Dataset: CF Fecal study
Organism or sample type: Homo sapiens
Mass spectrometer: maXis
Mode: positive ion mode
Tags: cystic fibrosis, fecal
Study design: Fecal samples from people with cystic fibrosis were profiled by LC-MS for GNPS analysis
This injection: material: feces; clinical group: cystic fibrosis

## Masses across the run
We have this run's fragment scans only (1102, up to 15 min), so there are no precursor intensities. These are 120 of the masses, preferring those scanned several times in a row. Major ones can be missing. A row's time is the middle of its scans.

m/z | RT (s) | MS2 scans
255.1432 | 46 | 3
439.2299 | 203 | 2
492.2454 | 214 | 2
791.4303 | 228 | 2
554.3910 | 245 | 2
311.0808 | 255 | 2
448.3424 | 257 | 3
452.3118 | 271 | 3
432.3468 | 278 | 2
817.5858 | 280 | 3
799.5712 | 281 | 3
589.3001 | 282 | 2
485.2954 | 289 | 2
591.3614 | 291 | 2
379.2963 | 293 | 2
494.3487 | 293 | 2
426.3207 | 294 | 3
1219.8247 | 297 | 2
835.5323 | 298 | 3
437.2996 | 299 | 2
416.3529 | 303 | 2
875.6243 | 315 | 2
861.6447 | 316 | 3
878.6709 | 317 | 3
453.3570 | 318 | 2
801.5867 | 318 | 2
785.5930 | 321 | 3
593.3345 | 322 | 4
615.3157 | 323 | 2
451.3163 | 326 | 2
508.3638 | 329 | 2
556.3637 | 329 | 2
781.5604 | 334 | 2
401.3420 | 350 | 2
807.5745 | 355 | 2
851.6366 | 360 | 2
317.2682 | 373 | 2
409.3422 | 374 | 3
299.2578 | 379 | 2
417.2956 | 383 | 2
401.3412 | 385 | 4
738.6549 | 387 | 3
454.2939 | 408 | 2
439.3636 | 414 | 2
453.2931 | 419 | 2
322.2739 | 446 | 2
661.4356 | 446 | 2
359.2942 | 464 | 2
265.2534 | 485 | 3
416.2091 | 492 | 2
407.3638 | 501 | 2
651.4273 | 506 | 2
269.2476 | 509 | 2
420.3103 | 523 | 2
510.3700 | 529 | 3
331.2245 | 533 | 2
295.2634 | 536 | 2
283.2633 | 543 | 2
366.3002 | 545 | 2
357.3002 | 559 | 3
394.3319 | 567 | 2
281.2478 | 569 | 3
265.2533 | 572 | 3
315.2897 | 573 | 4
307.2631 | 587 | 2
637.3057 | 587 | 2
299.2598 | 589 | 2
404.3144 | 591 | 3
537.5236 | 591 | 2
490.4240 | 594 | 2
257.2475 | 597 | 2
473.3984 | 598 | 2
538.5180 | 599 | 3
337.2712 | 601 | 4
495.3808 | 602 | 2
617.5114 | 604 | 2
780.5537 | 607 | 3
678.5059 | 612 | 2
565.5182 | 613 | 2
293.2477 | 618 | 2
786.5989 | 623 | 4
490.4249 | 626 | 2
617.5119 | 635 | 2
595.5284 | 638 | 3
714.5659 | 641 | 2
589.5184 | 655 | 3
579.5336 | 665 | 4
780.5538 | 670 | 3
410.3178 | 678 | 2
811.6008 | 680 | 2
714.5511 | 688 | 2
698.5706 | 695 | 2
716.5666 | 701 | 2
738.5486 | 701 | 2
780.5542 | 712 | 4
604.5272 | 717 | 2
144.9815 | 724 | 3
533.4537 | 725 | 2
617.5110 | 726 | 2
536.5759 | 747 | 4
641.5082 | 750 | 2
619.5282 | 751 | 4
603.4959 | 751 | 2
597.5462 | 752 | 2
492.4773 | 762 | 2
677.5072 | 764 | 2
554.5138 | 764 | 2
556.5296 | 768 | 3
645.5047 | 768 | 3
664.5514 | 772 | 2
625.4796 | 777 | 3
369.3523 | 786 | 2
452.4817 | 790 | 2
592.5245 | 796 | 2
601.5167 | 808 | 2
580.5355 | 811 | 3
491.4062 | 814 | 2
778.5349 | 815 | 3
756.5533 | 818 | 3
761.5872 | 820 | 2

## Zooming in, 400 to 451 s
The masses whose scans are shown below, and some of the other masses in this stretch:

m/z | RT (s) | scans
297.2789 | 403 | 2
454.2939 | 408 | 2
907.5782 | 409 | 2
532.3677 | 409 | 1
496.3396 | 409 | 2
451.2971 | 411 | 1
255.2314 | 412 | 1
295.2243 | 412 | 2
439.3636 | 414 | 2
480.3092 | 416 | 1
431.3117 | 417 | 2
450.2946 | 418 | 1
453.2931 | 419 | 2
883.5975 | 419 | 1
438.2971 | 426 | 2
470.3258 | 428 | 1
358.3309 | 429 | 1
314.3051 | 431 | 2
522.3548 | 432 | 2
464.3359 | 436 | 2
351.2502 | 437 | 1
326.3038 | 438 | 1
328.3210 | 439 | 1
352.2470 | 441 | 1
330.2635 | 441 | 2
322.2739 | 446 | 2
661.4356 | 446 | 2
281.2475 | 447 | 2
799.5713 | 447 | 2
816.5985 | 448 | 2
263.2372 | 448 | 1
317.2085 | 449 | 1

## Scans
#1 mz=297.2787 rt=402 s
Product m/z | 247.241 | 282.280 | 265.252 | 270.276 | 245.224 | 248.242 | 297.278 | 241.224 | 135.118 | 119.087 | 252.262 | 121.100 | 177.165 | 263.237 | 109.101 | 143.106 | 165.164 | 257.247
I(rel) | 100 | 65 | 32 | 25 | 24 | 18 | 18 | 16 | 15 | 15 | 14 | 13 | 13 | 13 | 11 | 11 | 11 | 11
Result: Ion C19H37O2+, likely [M+H]+ of C19H36O2; structure open.

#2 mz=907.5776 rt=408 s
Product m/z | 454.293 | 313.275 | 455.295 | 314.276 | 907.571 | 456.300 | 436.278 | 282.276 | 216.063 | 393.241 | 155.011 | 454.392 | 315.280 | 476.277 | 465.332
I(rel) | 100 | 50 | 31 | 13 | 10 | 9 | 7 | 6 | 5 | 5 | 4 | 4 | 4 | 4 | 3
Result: Ion formula C42H89N2O14P2+; adduct and structure open. (p = 1.00). Likely class: Glycerophospholipids.
Annotated peaks:
  m/z 216.063 C5H15NO6P+
  m/z 907.571 C42H89N2O14P2+ precursor

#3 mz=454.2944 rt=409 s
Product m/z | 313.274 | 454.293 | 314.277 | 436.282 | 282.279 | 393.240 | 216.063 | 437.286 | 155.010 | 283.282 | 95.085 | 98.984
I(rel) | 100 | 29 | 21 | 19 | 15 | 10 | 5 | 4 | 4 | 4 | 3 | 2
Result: Level 3: LPE 16:0 | C21H44NO7P | [M+H]+. Branching and the place of the chain on the backbone are not determined.
Annotated peaks:
  m/z 216.063 C5H15NO6P+
  m/z 282.279 C18H36NO+
  m/z 313.274 C19H37O3+
  m/z 393.240 C19H38O6P+ (loss of C2H7NO)
  m/z 436.282 C21H43NO6P+ (loss of H2O)
  m/z 454.293 C21H45NO7P+ precursor

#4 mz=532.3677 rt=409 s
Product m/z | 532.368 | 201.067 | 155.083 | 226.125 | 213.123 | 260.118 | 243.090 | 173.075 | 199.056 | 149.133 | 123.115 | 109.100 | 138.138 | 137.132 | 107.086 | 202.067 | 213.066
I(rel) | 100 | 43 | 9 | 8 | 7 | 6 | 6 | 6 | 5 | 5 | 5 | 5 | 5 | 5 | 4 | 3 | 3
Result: By mass alone: 149.133 C11H17+, 137.132 C10H17+, 109.100 C8H13+. No formula scored well. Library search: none.

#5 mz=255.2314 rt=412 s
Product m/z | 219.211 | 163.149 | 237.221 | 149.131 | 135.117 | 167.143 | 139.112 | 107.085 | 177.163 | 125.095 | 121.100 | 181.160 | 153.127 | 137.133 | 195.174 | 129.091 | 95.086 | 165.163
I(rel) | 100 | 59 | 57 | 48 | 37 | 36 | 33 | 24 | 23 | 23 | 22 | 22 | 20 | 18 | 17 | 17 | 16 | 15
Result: Ion formula C16H31O2+; adduct and structure open. (p = 1.00).
Annotated peaks:
  m/z 95.086 C7H11+
  m/z 107.085 C8H11+
  m/z 121.100 C9H13+
  m/z 129.091 C7H13O2+
  m/z 135.117 C10H15+
  m/z 139.112 C9H15O+
  m/z 153.127 C10H17O+
  m/z 165.163 C12H21+ (loss of C4H10O2)
  m/z 167.143 C11H19O+ (loss of C5H12O)
  m/z 177.163 C13H21+
  m/z 195.174 C13H23O+ (loss of C3H8O)
  m/z 219.211 C16H27+ (loss of 2 H2O)
  m/z 237.221 C16H29O+ (loss of H2O)

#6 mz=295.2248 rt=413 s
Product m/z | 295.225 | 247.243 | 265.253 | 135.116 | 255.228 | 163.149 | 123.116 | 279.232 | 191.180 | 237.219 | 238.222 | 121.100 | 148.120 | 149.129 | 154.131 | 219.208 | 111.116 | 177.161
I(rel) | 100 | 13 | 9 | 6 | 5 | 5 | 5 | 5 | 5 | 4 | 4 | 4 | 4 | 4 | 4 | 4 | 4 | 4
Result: Ion formula probably C18H31O3+. May be an in-source fragment.

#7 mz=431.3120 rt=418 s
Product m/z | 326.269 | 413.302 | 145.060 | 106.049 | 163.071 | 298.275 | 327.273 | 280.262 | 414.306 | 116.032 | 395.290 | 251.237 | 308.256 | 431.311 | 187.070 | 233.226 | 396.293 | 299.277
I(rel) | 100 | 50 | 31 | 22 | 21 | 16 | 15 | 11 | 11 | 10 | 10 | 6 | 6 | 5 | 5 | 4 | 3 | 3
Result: Ion C22H43N2O6+, likely [M+H]+ of C22H42N2O6; structure open. (p = 0.99). Likely class: Carboxylic acids and derivatives.
Possible structures for C22H42N2O6 [M+H]+ (probability):
  N-3-hydroxy-13-methyl-hexadecanoyl glycyl-serine, CC(C)CCCCCCCCCCCC(O)CC(=O)NCC(=O)NC(CO)C(=O)O 0.46
  CCCCCCCCCCCCCCC(O)CC(=O)NCC(=O)NC(CO)C(=O)O (in silico) 0.04
  other 0.50
Annotated peaks:
  m/z 106.049 C3H8NO3+
  m/z 145.060 C5H9N2O3+
  m/z 163.071 C5H11N2O4+
  m/z 187.070 C7H11N2O4+
  m/z 233.226 C17H29+
  m/z 251.237 C17H31O+
  m/z 280.262 C18H34NO+
  m/z 298.275 C18H36NO2+
  m/z 308.256 C19H34NO2+
  m/z 326.269 C19H36NO3+
  m/z 395.290 C22H39N2O4+ (loss of 2 H2O)
  m/z 413.302 C22H41N2O5+ (loss of H2O)
  m/z 431.311 C22H43N2O6+ precursor

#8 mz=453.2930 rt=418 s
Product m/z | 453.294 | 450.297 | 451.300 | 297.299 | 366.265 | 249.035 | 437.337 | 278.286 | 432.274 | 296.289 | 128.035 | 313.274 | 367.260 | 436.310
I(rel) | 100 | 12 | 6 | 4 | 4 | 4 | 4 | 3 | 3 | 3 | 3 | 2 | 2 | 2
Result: Appears at about the same time as scan 7, and the two masses fit one molecule, C22H42N2O6, as [M+H]+ there and [M+Na]+ here. That would make the ion C22H42N2NaO6+.

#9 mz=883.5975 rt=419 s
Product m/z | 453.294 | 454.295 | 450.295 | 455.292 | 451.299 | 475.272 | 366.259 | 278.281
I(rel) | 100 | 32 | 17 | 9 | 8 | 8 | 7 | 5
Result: Appears at about the same time as scan 7, and together they fit one molecule, C22H42N2O6, as [M+H]+ there and [2M+Na]+ here. That would make the ion C44H84N4NaO12+.
Annotated peaks:
  m/z 278.281 C17H37NNa+

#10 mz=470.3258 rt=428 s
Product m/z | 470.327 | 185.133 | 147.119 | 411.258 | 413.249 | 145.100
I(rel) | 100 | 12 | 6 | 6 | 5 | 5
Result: Ion formula probably C29H44NO4+.

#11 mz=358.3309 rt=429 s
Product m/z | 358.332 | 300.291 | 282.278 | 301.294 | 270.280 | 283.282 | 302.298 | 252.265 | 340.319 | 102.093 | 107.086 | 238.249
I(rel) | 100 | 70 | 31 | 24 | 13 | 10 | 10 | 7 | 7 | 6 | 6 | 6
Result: Ion formula C21H44NO3+; adduct and structure open. A better scan would help confirm this.

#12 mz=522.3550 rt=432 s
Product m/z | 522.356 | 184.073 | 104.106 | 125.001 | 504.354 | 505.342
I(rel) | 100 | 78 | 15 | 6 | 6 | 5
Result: Lipid: LPC 18:1 (C26H52NO7P, [M+H]+).
Annotated peaks:
  m/z 104.106 C5H14NO+
  m/z 184.073 C5H15NO4P+
  m/z 522.356 C26H53NO7P+ precursor

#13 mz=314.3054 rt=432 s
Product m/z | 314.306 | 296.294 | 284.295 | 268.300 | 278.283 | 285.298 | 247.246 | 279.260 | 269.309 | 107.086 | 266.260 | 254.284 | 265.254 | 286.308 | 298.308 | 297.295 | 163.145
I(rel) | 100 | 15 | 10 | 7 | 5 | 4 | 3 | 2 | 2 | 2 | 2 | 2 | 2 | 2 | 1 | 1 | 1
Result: Tentatively the lipid SPB 19:1;O2 (C19H39NO2, [M+H]+). (p = 0.69).
Annotated peaks:
  m/z 107.086 C8H11+
  m/z 254.284 C17H36N+ (loss of C2H4O2)
  m/z 268.300 C18H38N+ (loss of CH2O2)
  m/z 278.283 C19H36N+ (loss of 2 H2O)
  m/z 284.295 C18H38NO+ (loss of CH2O)
  m/z 296.294 C19H38NO+ (loss of H2O)
  m/z 314.306 C19H40NO2+ precursor

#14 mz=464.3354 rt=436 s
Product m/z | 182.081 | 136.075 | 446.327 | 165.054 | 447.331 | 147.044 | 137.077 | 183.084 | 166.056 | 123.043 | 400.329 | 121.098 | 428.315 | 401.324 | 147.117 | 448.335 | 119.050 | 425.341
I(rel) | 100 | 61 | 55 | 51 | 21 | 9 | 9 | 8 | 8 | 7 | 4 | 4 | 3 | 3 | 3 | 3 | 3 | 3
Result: Ion formula C27H46NO5+; adduct and structure open. (p = 1.00). Likely class: Carboxylic acids and derivatives.
Annotated peaks:
  m/z 123.043 C7H7O2+
  m/z 136.075 C8H10NO+
  m/z 147.044 C9H7O2+
  m/z 165.054 C9H9O3+
  m/z 182.081 C9H12NO3+
  m/z 446.327 C27H44NO4+ (loss of H2O)

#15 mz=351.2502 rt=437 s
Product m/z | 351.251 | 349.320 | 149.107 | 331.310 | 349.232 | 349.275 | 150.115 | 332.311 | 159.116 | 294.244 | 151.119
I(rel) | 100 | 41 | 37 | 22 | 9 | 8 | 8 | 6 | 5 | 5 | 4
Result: Ion formula probably C19H36NaO4+. This ion alone may not settle the call.

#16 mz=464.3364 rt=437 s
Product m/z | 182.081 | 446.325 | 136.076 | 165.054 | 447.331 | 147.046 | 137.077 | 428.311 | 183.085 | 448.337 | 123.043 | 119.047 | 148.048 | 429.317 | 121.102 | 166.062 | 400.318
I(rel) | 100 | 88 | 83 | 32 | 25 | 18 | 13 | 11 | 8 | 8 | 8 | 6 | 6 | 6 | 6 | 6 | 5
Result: Ion C27H46NO5+, likely [M+H]+ of C27H45NO5; structure open. (p = 0.96). Likely class: Carboxylic acids and derivatives.
Annotated peaks:
  m/z 136.076 C8H10NO+
  m/z 165.054 C9H9O3+
  m/z 182.081 C9H12NO3+
  m/z 400.318 C26H42NO2+ (loss of CH2O2 + H2O)
  m/z 446.325 C27H44NO4+ (loss of H2O)

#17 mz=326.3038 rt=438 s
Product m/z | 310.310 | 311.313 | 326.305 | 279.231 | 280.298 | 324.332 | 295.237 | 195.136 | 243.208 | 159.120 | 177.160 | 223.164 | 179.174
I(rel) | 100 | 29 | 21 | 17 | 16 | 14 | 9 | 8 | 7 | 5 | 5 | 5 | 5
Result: Losses from the precursor: CH2O2 to 280.298. Candidate ion formulas, none certain: C20H40NO2+, score 0.23. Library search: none.

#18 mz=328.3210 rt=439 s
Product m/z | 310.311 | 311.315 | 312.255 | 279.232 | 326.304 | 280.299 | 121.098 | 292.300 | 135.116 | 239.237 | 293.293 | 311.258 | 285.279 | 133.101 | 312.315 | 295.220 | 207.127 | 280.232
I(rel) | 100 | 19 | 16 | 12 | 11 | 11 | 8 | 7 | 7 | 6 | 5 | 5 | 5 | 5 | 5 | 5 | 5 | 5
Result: Ion formula C20H42NO2+; adduct and structure open. (p = 0.99).
Possible structures for C20H41NO2 [M+H]+ (probability):
  N,N-Dimethylsphingosine, CCCCCCCCCCCCCC=CC(O)C(CO)N(C)C 0.10
  other 0.90
Annotated peaks:
  m/z 133.101 C10H13+
  m/z 135.116 C10H15+
  m/z 239.237 C16H31O+ (loss of C4H11NO)
  m/z 280.299 C19H38N+ (loss of CH4O2)
  m/z 285.279 C18H37O2+ (loss of C2H5N)
  m/z 292.300 C20H38N+ (loss of 2 H2O)
  m/z 310.311 C20H40NO+ (loss of H2O)

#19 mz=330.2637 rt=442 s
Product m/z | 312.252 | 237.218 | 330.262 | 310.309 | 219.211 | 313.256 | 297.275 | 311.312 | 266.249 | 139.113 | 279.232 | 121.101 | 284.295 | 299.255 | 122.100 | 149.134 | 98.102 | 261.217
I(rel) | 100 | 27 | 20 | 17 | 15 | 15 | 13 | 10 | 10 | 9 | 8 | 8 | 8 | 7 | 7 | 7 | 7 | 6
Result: Ion formula C18H36NO4+; adduct and structure open. A better scan would help confirm this. (p = 0.91).
Annotated peaks:
  m/z 121.101 C9H13+
  m/z 219.211 C16H27+
  m/z 312.252 C18H34NO3+ (loss of H2O)
  m/z 330.262 C18H36NO4+ precursor

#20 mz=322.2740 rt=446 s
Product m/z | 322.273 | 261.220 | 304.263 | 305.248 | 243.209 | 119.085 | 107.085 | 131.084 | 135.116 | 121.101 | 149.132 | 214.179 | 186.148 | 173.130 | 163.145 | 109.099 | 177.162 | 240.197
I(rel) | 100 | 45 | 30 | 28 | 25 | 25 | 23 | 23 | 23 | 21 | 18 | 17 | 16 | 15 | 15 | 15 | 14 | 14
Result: Ion formula C20H36NO2+; adduct and structure open. (p = 0.99).
Annotated peaks:
  m/z 107.085 C8H11+
  m/z 119.085 C9H11+
  m/z 121.101 C9H13+
  m/z 131.084 C10H11+
  m/z 135.116 C10H15+
  m/z 149.132 C11H17+
  m/z 186.148 C10H20NO2+
  m/z 214.179 C12H24NO2+
  m/z 240.197 C14H26NO2+ (loss of C6H10)
  m/z 243.209 C18H27+
  m/z 261.220 C18H29O+ (loss of C2H7NO)
  m/z 304.263 C20H34NO+ (loss of H2O)
  m/z 305.248 C20H33O2+ (loss of NH3)
  m/z 322.273 C20H36NO2+ precursor

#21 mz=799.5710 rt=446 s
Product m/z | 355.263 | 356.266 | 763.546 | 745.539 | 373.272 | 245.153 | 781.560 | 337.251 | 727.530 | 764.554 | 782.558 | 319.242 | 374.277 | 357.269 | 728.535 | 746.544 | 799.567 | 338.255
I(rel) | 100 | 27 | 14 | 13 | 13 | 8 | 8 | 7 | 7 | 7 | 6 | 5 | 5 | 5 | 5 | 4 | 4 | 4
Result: Tentatively CC(CCC(=O)OC1CCC2(C)C(C1)CC(O)C1C2CC(O)C2(C)C(C(C)CCC(=O)O)CCC12)C1CCC2C3C(O)CC4CC(O)CCC4(C)C3CC(O)C12C or a related isomer (C48H78O9, [M+H]+). (p = 0.52).
Possible structures for C48H78O9 [M+H]+ (probability):
  CC(CCC(=O)OC1CCC2(C)C(C1)CC(O)C1C2CC(O)C2(C)C(C(C)CCC(=O)O)CCC12)C1CCC2C3C(O)CC4CC(O)CCC4(C)C3CC(O)C12C 0.30
  CC(CCC(=O)OC(=O)CCC(C)C1CCC2C3C(O)CC4CC(O)CCC4(C)C3CC(O)C12C)C1CCC2C3C(O)CC4CC(O)CCC4(C)C3CC(O)C12C 0.07
  other 0.63
Annotated peaks:
  m/z 245.153 C16H21O2+
  m/z 319.242 C24H31+
  m/z 337.251 C24H33O+
  m/z 355.263 C24H35O2+
  m/z 373.272 C24H37O3+
  m/z 727.530 C48H71O5+
  m/z 745.539 C48H73O6+ (loss of 3 H2O)
  m/z 763.546 C48H75O7+ (loss of 2 H2O)
  m/z 781.560 C48H77O8+ (loss of H2O)
  m/z 799.567 C48H79O9+ precursor

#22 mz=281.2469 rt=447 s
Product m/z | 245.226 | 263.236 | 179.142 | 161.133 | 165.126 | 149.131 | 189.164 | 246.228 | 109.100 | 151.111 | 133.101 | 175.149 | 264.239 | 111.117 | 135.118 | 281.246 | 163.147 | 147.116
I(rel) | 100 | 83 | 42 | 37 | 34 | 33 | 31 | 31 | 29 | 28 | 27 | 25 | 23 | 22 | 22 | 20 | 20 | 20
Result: Ion C18H33O2+, likely [M+H]+ of C18H32O2; structure open. (p = 0.81). Likely class: Fatty Acyls.
Annotated peaks:
  m/z 109.100 C8H13+
  m/z 111.117 C8H15+
  m/z 133.101 C10H13+
  m/z 147.116 C11H15+
  m/z 151.111 C10H15O+
  m/z 163.147 C12H19+
  m/z 179.142 C12H19O+
  m/z 245.226 C18H29+ (loss of 2 H2O)
  m/z 263.236 C18H31O+ (loss of H2O)
  m/z 281.246 C18H33O2+ precursor

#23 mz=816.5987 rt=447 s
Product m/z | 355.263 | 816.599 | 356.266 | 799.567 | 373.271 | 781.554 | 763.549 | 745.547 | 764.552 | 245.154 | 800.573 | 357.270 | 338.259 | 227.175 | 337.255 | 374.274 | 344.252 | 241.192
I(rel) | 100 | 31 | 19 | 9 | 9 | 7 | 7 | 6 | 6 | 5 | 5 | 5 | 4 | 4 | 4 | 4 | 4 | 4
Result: Comes out with scan 21, and together they fit one molecule, C48H78O9, as [M+H]+ there and [M+NH4]+ here. So this ion is probably C48H82NO9+.
Possible structures for C48H78O9 [M+NH4]+ (probability):
  CC(CCC(=O)OC1CCC2(C)C(C1)CC(O)C1C2CC(O)C2(C)C(C(C)CCC(=O)O)CCC12)C1CCC2C3C(O)CC4CC(O)CCC4(C)C3CC(O)C12C 0.26
  CC(CCC(=O)OC(=O)CCC(C)C1CCC2C3C(O)CC4CC(O)CCC4(C)C3CC(O)C12C)C1CCC2C3C(O)CC4CC(O)CCC4(C)C3CC(O)C12C 0.09
  CC(CCC(=O)O)C1CCC2C3C(O)CC4CCCC(C5CC(O)CC6CC(O)C7C8CCC(C(C)CCC(=O)O)C8(C)C(O)CC7C65C)C4(C)C3CC(O)C12C 0.06
  other 0.59
Annotated peaks:
  m/z 245.154 C16H21O2+
  m/z 355.263 C24H35O2+
  m/z 373.271 C24H37O3+
  m/z 763.549 C48H75O7+ (loss of 2 H2O + NH3)
  m/z 799.567 C48H79O9+ (loss of NH3)
  m/z 816.599 C48H82NO9+ precursor

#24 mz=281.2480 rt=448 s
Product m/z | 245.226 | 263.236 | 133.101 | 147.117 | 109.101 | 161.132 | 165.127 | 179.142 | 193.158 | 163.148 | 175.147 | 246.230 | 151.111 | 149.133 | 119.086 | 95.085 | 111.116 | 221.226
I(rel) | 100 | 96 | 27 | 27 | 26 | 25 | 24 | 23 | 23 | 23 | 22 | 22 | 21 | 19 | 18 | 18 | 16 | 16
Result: Ion formula C18H33O2+; adduct and structure open. (p = 1.00).
Annotated peaks:
  m/z 95.085 C7H11+
  m/z 109.101 C8H13+
  m/z 111.116 C8H15+
  m/z 119.086 C9H11+
  m/z 133.101 C10H13+
  m/z 147.117 C11H15+
  m/z 149.133 C11H17+
  m/z 151.111 C10H15O+
  m/z 163.148 C12H19+
  m/z 165.127 C11H17O+
  m/z 179.142 C12H19O+
  m/z 193.158 C13H21O+ (loss of C5H12O)
  m/z 221.226 C16H29+ (loss of C2H4O2)
  m/z 245.226 C18H29+ (loss of 2 H2O)
  m/z 263.236 C18H31O+ (loss of H2O)

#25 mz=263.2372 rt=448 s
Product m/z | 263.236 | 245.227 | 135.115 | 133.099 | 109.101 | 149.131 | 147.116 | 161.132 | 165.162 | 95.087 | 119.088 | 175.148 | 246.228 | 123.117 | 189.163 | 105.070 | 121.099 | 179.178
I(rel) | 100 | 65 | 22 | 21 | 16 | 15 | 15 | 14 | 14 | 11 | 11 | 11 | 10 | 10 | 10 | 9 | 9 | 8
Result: Comes out with scan 22, and the two masses fit one molecule, C18H32O2, as [M+H]+ there and [M+H-H2O]+ here. Probably FA 18:2, C18H32O2, as [M+H-H2O]+. (p = 0.72).
Annotated peaks:
  m/z 105.070 C8H9+
  m/z 109.101 C8H13+
  m/z 123.117 C9H15+
  m/z 147.116 C11H15+
  m/z 161.132 C12H17+
  m/z 175.148 C13H19+ (loss of C5H12O)
  m/z 179.178 C13H23+ (loss of C5H8O)
  m/z 189.163 C14H21+ (loss of C4H10O)
  m/z 245.227 C18H29+ (loss of H2O)
  m/z 263.236 C18H31O+ precursor

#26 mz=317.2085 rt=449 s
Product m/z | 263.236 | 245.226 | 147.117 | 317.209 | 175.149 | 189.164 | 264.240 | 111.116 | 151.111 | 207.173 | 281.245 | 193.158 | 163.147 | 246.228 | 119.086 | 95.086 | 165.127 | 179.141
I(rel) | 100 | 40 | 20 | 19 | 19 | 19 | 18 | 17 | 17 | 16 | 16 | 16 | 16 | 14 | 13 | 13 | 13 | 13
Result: Ion C18H30NaO3+, likely [M+Na]+ of C18H30O3; structure open. This ion alone may not settle the call. (p = 0.71).
Annotated peaks:
  m/z 111.116 C8H15+
  m/z 119.086 C9H11+
  m/z 147.117 C11H15+
  m/z 151.111 C10H15O+
  m/z 163.147 C12H19+
  m/z 165.127 C11H17O+
  m/z 175.149 C13H19+
  m/z 189.164 C14H21+
  m/z 193.158 C13H21O+
  m/z 207.173 C14H23O+
  m/z 317.209 C18H30NaO3+ precursor

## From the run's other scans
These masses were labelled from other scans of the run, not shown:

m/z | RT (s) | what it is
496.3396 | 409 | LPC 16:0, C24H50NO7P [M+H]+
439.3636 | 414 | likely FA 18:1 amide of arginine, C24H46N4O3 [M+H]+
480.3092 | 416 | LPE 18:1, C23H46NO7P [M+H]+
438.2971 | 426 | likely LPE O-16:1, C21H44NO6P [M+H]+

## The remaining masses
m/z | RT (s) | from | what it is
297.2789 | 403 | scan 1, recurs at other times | probably C19H36O2 [M+H]+ (perhaps background, or a peak's tail)
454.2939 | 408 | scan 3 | LPE 16:0, C21H44NO7P [M+H]+
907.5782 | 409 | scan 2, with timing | probably [2M+H]+ of the molecule that gives 454.2939 (LPE 16:0)
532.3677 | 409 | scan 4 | unknown
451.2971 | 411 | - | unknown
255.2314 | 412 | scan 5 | C16H31O2+
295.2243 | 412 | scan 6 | tentatively C18H31O3+
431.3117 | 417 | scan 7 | probably C22H42N2O6 [M+H]+
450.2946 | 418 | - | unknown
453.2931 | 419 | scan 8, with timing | probably [M+Na]+ of the molecule that gives 431.3117 (C22H42N2O6)
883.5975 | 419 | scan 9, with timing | probably [2M+Na]+ of the molecule that gives 431.3117 (C22H42N2O6)
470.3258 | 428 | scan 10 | tentatively C29H44NO4+
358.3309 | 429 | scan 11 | probably C21H44NO3+
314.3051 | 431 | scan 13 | tentatively SPB 19:1;O2, C19H39NO2 [M+H]+
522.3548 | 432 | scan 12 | LPC 18:1, C26H52NO7P [M+H]+
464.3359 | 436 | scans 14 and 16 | probably C27H45NO5 [M+H]+
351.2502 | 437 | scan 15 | tentatively C19H36NaO4+
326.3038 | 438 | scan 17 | unknown
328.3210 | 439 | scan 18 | C20H42NO2+
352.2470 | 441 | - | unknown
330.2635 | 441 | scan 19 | probably C18H36NO4+
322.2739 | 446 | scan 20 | C20H36NO2+
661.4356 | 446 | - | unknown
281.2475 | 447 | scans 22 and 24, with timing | probably [M+H]+ of the molecule that gives 263.2372 (likely FA 18:2)
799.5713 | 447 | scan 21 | tentatively CC(CCC(=O)OC1CCC2(C)C(C1)CC(O)C1C2CC(O)C2(C)C(C(C)CCC(=O)O)CCC12)C1CCC2C3C(O)CC4CC(O)CCC4(C)C3CC(O)C12C or an isomer, C48H78O9 [M+H]+
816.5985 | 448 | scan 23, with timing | probably [M+NH4]+ of the molecule that gives 799.5713 (C48H78O9)
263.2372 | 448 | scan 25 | likely FA 18:2, C18H32O2 [M+H-H2O]+
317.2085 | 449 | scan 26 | probably C18H30O3 [M+Na]+

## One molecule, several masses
- At 408 s, 2 masses probably come from one molecule, LPE 16:0 (C21H44NO7P): 454.2939 [M+H]+ and 907.5782 [2M+H]+.
- At 417 s, 3 masses probably come from one molecule, C22H42N2O6: 431.3117 [M+H]+, 453.2931 [M+Na]+ and 883.5975 [2M+Na]+.
- At 447 s, 2 masses probably come from one molecule, tentatively CC(CCC(=O)OC1CCC2(C)C(C1)CC(O)C1C2CC(O)C2(C)C(C(C)CCC(=O)O)CCC12)C1CCC2C3C(O)CC4CC(O)CCC4(C)C3CC(O)C12C or an isomer (C48H78O9): 799.5713 [M+H]+ and 816.5985 [M+NH4]+.
- At 448 s, 2 masses probably come from one molecule, likely FA 18:2 (C18H32O2): 263.2372 [M+H-H2O]+ and 281.2475 [M+H]+.